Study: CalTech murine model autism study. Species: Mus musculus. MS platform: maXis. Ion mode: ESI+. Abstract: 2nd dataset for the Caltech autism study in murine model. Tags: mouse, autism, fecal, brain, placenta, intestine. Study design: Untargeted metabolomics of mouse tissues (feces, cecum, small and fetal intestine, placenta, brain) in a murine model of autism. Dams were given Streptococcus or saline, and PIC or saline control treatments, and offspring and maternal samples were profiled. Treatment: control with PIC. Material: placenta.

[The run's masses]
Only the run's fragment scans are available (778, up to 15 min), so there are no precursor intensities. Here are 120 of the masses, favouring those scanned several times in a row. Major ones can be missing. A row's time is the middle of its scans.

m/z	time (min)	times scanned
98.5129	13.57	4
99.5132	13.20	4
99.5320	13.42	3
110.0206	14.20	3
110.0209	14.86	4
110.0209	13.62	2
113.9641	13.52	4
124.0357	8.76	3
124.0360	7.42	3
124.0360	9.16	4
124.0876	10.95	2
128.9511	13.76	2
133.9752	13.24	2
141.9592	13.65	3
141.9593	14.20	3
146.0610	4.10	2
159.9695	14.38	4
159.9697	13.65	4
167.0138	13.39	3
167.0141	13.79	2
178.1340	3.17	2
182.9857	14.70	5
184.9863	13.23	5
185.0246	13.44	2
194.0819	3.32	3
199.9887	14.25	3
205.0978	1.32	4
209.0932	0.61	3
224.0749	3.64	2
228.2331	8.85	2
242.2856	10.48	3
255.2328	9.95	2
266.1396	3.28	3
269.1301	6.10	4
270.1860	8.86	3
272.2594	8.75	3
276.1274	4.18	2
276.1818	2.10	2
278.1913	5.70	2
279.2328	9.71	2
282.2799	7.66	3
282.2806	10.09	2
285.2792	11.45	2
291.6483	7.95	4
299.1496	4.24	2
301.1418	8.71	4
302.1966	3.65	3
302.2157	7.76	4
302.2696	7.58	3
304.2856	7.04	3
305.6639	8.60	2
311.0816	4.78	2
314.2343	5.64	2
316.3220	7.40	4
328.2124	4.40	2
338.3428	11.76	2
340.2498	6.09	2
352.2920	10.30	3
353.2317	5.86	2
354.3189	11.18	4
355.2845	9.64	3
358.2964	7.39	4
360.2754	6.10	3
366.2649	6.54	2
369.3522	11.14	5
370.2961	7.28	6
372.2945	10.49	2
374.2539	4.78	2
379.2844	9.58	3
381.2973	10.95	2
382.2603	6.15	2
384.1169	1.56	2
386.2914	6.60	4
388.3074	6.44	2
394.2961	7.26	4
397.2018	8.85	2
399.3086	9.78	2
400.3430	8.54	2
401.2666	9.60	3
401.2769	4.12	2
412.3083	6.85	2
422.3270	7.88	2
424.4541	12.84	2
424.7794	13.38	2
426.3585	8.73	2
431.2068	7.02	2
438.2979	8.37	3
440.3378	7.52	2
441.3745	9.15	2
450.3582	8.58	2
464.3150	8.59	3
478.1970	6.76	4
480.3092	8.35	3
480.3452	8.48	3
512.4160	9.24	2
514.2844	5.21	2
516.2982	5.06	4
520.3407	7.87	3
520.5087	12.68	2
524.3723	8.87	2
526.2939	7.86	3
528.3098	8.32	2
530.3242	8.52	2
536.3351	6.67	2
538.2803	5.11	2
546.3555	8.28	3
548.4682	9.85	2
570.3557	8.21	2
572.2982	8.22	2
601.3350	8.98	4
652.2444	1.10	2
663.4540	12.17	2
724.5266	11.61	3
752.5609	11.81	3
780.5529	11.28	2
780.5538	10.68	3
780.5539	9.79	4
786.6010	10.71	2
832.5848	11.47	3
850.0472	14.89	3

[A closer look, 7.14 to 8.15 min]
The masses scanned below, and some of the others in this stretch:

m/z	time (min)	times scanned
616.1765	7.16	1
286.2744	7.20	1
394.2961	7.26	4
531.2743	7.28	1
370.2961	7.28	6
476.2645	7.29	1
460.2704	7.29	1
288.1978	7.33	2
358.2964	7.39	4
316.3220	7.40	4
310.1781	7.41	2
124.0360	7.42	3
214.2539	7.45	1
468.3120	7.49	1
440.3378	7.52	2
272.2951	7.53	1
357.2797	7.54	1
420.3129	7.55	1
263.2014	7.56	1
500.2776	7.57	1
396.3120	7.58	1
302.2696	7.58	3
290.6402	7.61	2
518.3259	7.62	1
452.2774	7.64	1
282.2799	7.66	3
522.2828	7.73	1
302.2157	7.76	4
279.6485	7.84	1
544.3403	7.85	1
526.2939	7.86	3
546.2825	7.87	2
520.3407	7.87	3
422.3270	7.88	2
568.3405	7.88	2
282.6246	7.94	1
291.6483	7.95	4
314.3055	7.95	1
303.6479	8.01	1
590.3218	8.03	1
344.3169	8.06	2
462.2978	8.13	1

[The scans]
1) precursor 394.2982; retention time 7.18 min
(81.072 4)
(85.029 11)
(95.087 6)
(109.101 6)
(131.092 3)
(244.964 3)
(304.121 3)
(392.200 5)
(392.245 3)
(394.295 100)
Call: Ion formula probably C23H40NO4+. This scan alone may not settle the call.

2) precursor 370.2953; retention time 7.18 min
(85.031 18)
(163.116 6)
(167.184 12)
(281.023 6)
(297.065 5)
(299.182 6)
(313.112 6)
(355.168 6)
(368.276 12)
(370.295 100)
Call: Ion formula probably C21H40NO4+.

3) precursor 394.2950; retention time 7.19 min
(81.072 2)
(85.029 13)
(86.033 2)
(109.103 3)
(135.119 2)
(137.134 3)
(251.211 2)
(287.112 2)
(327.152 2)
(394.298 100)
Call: Ion formula C23H40NO4+; adduct and structure open. Likely class: Fatty Acyls.
Annotated peaks:
- 394.298 = C23H40NO4+ precursor
- 109.103 = C8H13+
- 85.029 = C4H5O2+

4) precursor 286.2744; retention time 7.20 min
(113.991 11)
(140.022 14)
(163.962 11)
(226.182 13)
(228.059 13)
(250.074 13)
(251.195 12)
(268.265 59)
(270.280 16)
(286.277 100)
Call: Ion formula C17H36NO2+; adduct and structure open.

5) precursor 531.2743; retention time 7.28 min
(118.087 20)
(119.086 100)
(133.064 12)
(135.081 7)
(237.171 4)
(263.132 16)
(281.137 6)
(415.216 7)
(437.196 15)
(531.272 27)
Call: Small ions: 119.086 C9H11+, 118.087 C5H12NO2+. No confident formula. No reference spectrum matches.

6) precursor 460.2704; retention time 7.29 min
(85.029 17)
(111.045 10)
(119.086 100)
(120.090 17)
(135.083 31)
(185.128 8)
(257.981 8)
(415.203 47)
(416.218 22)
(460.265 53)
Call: Small ions: 119.086 C9H11+, 111.045 C6H7O2+, 85.029 C4H5O2+. No confident formula. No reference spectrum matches.

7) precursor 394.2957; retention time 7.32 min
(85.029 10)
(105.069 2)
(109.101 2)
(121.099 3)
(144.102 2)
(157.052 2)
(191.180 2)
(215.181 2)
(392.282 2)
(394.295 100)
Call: Ion formula probably C23H40NO4+.
Annotated peaks:
- 394.295 = C23H40NO4+ precursor
- 215.181 = C16H23+ (loss of C7H17NO4)
- 191.180 = C14H23+
- 157.052 = C10H7NO+•
- 144.102 = C7H14NO2+
- 109.101 = C8H13+
- 105.069 = C8H9+
- 85.029 = C4H5O2+

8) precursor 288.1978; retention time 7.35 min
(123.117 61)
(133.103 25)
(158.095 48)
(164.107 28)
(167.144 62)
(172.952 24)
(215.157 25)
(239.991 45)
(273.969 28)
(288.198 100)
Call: Ion formula probably C18H26NO2+. This scan alone may not settle the call.

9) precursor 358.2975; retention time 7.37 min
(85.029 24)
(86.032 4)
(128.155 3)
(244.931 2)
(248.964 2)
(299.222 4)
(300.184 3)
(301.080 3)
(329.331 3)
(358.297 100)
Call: Ion formula probably C20H40NO4+. This scan alone may not settle the call.
Annotated peaks:
- 358.297 = C20H40NO4+ precursor
- 299.222 = C17H31O4+ (loss of C3H9N)
- 85.029 = C4H5O2+

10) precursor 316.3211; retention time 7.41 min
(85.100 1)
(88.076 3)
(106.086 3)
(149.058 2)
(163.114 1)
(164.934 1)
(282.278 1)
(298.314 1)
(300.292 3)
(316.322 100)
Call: Ion formula probably C19H42NO2+. This scan alone may not settle the call.
Annotated peaks:
- 316.322 = C19H42NO2+ precursor
- 300.292 = C18H38NO2+ (loss of CH4)
- 106.086 = C4H12NO2+
- 88.076 = C4H10NO+
Structure candidates for C19H38O2 [M+NH4]+, most likely first:
- FA 19:0, CCCCCCCCCCCCCCCCCCC(=O)O: 0.19
- Methyl stearate, CCCCCCCCCCCCCCCCCC(=O)OC: 0.08
- none of these: 0.73

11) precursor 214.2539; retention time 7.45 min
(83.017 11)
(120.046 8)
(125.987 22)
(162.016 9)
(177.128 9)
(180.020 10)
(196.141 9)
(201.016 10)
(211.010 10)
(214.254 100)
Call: Ion formula probably C14H32N+. This scan alone may not settle the call.

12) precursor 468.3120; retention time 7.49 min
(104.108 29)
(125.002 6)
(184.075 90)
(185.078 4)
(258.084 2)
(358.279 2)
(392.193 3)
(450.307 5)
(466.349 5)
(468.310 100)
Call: Fragments are those of a lysophosphatidylcholine. Mass fits LPC 14:0, C22H46NO7P, as [M+H]+. Branching and the place of the chain on the backbone are not determined.
Annotated peaks:
- 468.310 = C22H47NO7P+ precursor
- 184.075 = C5H15NO4P+
- 104.108 = C5H14NO+

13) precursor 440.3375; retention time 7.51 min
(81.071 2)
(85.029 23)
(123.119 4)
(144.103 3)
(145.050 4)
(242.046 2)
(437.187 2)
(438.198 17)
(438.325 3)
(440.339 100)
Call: CAR 18:2;O, C25H45NO5, [M+H]+; acylcarnitine by its class-specific fragments. Only the carbons, unsaturation and extra oxygens of the chain are known.
Annotated peaks:
- 440.339 = C25H46NO5+ precursor
- 145.050 = C6H9O4+
- 144.103 = C7H14NO2+
- 85.029 = C4H5O2+
- 81.071 = C6H9+

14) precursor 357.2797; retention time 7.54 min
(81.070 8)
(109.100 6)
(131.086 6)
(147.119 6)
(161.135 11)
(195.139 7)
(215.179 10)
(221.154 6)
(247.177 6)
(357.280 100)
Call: Ion formula C24H37O2+; adduct and structure open.

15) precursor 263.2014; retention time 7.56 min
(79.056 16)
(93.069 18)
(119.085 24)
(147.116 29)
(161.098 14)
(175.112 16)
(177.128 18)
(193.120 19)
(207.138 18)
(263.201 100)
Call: Ion formula C17H27O2+; adduct and structure open. This scan alone may not settle the call.

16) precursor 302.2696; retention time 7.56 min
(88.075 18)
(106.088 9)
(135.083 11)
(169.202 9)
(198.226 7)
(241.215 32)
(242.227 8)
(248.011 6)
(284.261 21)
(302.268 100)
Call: Neutral losses: H2O to 284.261. Small ions: 106.088 C4H12NO2+, 88.075 C4H10NO+. No confident formula. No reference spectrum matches.

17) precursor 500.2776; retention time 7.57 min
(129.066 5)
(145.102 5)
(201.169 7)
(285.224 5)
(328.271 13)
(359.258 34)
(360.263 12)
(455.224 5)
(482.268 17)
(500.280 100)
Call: Level 3: LPE 20:5 | C25H42NO7P | [M+H]+.
Annotated peaks:
- 500.280 = C25H43NO7P+ precursor
- 482.268 = C25H41NO6P+ (loss of H2O)
- 359.258 = C23H35O3+ (loss of C2H8NO4P)
- 285.224 = C20H29O+
- 145.102 = C11H13+

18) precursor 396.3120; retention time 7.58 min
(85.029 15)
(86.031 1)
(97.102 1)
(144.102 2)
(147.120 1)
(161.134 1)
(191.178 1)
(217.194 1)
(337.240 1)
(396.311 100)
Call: Fragments are those of a acylcarnitine. Mass fits CAR 16:2, C23H41NO4, as [M+H]+.
Annotated peaks:
- 396.311 = C23H42NO4+ precursor
- 337.240 = C20H33O4+ (loss of C3H9N)
- 161.134 = C12H17+
- 144.102 = C7H14NO2+
- 97.102 = C7H13+
- 85.029 = C4H5O2+

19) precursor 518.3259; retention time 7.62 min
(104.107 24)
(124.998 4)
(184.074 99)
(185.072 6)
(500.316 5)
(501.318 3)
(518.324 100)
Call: LPC 18:3, C26H48NO7P, [M+H]+; lysophosphatidylcholine by its class-specific fragments.
Annotated peaks:
- 500.316 = C26H47NO6P+ (loss of H2O)
- 184.074 = C5H15NO4P+
- 104.107 = C5H14NO+

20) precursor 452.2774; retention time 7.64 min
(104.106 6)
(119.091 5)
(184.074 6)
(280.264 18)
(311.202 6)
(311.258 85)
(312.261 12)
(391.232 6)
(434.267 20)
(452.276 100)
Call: Ion formula C21H43NO7P+; adduct and structure open. Likely class: Glycerophospholipids.
Annotated peaks:
- 452.276 = C21H43NO7P+ precursor
- 434.267 = C21H41NO6P+ (loss of H2O)
- 311.258 = C19H35O3+ (loss of C2H8NO4P)
- 280.264 = C18H34NO+ (loss of C3H9O6P)
- 184.074 = C5H15NO4P+
- 104.106 = C5H14NO+

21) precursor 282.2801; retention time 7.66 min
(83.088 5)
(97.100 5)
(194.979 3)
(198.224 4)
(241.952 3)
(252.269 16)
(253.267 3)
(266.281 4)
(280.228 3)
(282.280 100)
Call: Ion formula probably C18H36NO+.

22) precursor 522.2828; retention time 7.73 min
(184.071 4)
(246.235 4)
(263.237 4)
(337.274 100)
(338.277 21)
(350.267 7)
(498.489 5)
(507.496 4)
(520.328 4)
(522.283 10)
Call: Ion formula probably C24H45NO9P+. Likely class: Glycerophospholipids. This scan alone may not settle the call.
Annotated peaks:
- 522.283 = C24H45NO9P+ precursor
- 337.274 = C21H37O3+ (loss of C3H8NO6P)
- 263.237 = C18H31O+

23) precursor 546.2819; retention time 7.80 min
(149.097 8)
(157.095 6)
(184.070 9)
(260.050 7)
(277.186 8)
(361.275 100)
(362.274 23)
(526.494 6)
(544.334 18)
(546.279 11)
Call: Ion formula probably C24H46NNaO9P+. Another ion of the same compound would help confirm this.
Annotated peaks:
- 546.279 = C24H46NNaO9P+ precursor
- 149.097 = C10H13O+

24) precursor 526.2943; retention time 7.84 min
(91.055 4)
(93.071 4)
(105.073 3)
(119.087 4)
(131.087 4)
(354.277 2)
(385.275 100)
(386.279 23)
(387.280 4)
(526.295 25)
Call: Fragments are those of a lysophosphatidylethanolamine. Mass fits LPE 22:6, C27H44NO7P, as [M+H]+. Double-bond position and branching are not determined.
Annotated peaks:
- 526.295 = C27H45NO7P+ precursor
- 385.275 = C25H37O3+ (loss of C2H8NO4P)

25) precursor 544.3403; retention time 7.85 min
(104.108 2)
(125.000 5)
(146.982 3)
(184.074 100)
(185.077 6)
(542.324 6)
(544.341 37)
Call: Ion C28H51NO7P+, likely [M+H]+ of C28H50NO7P; structure open. Likely class: Glycerophospholipids.
Annotated peaks:
- 544.341 = C28H51NO7P+ precursor
- 184.074 = C5H15NO4P+
- 125.000 = C2H6O4P+

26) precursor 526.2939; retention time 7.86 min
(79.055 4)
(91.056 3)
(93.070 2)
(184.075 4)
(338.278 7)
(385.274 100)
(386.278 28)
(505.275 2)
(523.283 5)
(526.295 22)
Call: Fragments are those of a lysophosphatidylethanolamine. Mass fits LPE 22:6, C27H44NO7P, as [M+H]+.
Annotated peaks:
- 526.295 = C27H45NO7P+ precursor
- 385.274 = C25H37O3+ (loss of C2H8NO4P)

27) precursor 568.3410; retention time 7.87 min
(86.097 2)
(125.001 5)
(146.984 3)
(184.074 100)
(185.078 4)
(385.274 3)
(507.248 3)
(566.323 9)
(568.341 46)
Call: Ion formula C30H51NO7P+; adduct and structure open. Likely class: Glycerophospholipids.
Annotated peaks:
- 568.341 = C30H51NO7P+ precursor
- 184.074 = C5H15NO4P+
- 125.001 = C2H6O4P+

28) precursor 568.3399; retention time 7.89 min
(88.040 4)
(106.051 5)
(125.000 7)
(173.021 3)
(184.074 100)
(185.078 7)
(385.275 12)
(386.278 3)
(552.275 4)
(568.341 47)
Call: Ion formula C30H51NO7P+; adduct and structure open. Likely class: Glycerophospholipids.
Annotated peaks:
- 568.341 = C30H51NO7P+ precursor
- 184.074 = C5H15NO4P+
- 125.000 = C2H6O4P+
- 106.051 = C3H8NO3+
- 88.040 = C3H6NO2+

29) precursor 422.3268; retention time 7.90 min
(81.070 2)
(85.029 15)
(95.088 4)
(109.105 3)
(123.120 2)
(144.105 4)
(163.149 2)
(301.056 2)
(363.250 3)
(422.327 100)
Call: Ion formula C25H44NO4+; adduct and structure open. Likely class: Fatty Acyls.
Annotated peaks:
- 422.327 = C25H44NO4+ precursor
- 163.149 = C12H19+
- 85.029 = C4H5O2+
- 81.070 = C6H9+

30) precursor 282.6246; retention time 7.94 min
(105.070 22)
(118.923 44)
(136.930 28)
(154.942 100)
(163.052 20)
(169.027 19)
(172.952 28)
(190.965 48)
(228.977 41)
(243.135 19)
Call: No confident formula. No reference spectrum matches.

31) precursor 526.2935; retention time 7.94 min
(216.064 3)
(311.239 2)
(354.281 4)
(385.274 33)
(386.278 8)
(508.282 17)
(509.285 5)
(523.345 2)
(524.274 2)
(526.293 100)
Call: LPE 22:6, C27H44NO7P, [M+H]+; lysophosphatidylethanolamine by its class-specific fragments. Double-bond position and branching are not determined.
Annotated peaks:
- 526.293 = C27H45NO7P+ precursor
- 508.282 = C27H43NO6P+ (loss of H2O)
- 354.281 = C24H36NO+ (loss of C3H9O6P)
- 311.239 = C22H31O+
- 216.064 = C5H15NO6P+

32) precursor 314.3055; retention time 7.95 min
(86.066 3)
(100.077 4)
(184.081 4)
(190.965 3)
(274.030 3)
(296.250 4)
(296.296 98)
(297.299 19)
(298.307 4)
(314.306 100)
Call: Ion formula probably C19H40NO2+. This scan alone may not settle the call.
Annotated peaks:
- 314.306 = C19H40NO2+ precursor
- 296.296 = C19H38NO+ (loss of H2O)

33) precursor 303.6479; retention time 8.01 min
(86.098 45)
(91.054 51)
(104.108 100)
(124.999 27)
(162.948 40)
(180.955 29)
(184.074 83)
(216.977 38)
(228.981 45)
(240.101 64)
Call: Small ions: 91.054 C7H7+. Commonly read as 91.054 (benzyl or tropylium), though other structures fit. No confident formula. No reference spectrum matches.

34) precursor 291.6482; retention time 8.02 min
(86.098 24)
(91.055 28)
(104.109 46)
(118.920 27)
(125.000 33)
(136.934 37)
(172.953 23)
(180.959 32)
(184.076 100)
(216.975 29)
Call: Small ions: 91.055 C7H7+, 86.098 C5H12N+. Commonly read as 91.055 (benzyl or tropylium), though other structures fit. No confident formula. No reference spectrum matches.

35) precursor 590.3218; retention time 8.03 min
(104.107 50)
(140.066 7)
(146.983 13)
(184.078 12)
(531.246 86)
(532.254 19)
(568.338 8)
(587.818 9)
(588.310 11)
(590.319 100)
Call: Small ions: 104.107 C5H14NO+. Commonly read as 104.107 (choline), though other structures fit. No confident formula. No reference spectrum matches.

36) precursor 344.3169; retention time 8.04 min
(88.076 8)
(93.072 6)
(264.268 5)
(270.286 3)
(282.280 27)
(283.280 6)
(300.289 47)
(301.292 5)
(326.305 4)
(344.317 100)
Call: Ion formula probably C20H42NO3+. This scan alone may not settle the call.

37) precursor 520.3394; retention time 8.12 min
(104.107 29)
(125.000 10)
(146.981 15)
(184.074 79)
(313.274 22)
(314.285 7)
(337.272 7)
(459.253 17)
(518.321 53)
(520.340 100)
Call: Ion C26H51NO7P+, likely [M+H]+ of C26H50NO7P; structure open. Likely class: Glycerophospholipids.
Annotated peaks:
- 520.340 = C26H51NO7P+ precursor
- 313.274 = C19H37O3+
- 184.074 = C5H15NO4P+
- 125.000 = C2H6O4P+
- 104.107 = C5H14NO+

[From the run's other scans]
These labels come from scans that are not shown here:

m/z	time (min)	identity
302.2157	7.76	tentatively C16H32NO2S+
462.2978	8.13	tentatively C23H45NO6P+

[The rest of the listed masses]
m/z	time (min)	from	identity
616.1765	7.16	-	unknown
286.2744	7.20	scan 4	probably C17H36NO2+
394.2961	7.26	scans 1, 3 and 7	tentatively C23H40NO4+
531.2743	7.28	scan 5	unknown
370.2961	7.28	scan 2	tentatively C21H40NO4+
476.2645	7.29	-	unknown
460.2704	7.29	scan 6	unknown
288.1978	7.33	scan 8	tentatively C18H26NO2+
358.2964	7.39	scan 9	tentatively C20H40NO4+
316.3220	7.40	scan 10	tentatively C19H42NO2+
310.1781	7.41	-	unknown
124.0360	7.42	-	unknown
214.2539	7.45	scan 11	tentatively C14H32N+
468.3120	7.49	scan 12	LPC 14:0, C22H46NO7P [M+H]+
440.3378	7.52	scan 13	CAR 18:2;O, C25H45NO5 [M+H]+
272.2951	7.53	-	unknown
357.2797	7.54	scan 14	probably C24H37O2+
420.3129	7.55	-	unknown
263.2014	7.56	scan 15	probably C17H27O2+
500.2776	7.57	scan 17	LPE 20:5, C25H42NO7P [M+H]+
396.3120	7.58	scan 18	CAR 16:2, C23H41NO4 [M+H]+
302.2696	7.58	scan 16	unknown
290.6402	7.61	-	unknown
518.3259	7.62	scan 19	LPC 18:3, C26H48NO7P [M+H]+
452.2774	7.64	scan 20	C21H43NO7P+
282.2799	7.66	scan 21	tentatively C18H36NO+
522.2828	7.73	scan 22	tentatively C24H45NO9P+
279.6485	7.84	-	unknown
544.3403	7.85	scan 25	probably C28H50NO7P [M+H]+
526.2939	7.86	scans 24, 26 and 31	LPE 22:6, C27H44NO7P [M+H]+
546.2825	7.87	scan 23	tentatively C24H46NNaO9P+
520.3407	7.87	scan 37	probably C26H50NO7P [M+H]+
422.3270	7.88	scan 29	C25H44NO4+
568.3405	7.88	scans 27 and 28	C30H51NO7P+
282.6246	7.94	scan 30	unknown
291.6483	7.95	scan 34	unknown
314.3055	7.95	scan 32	tentatively C19H40NO2+
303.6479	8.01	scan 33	unknown
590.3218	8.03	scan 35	unknown
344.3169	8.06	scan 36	tentatively C20H42NO3+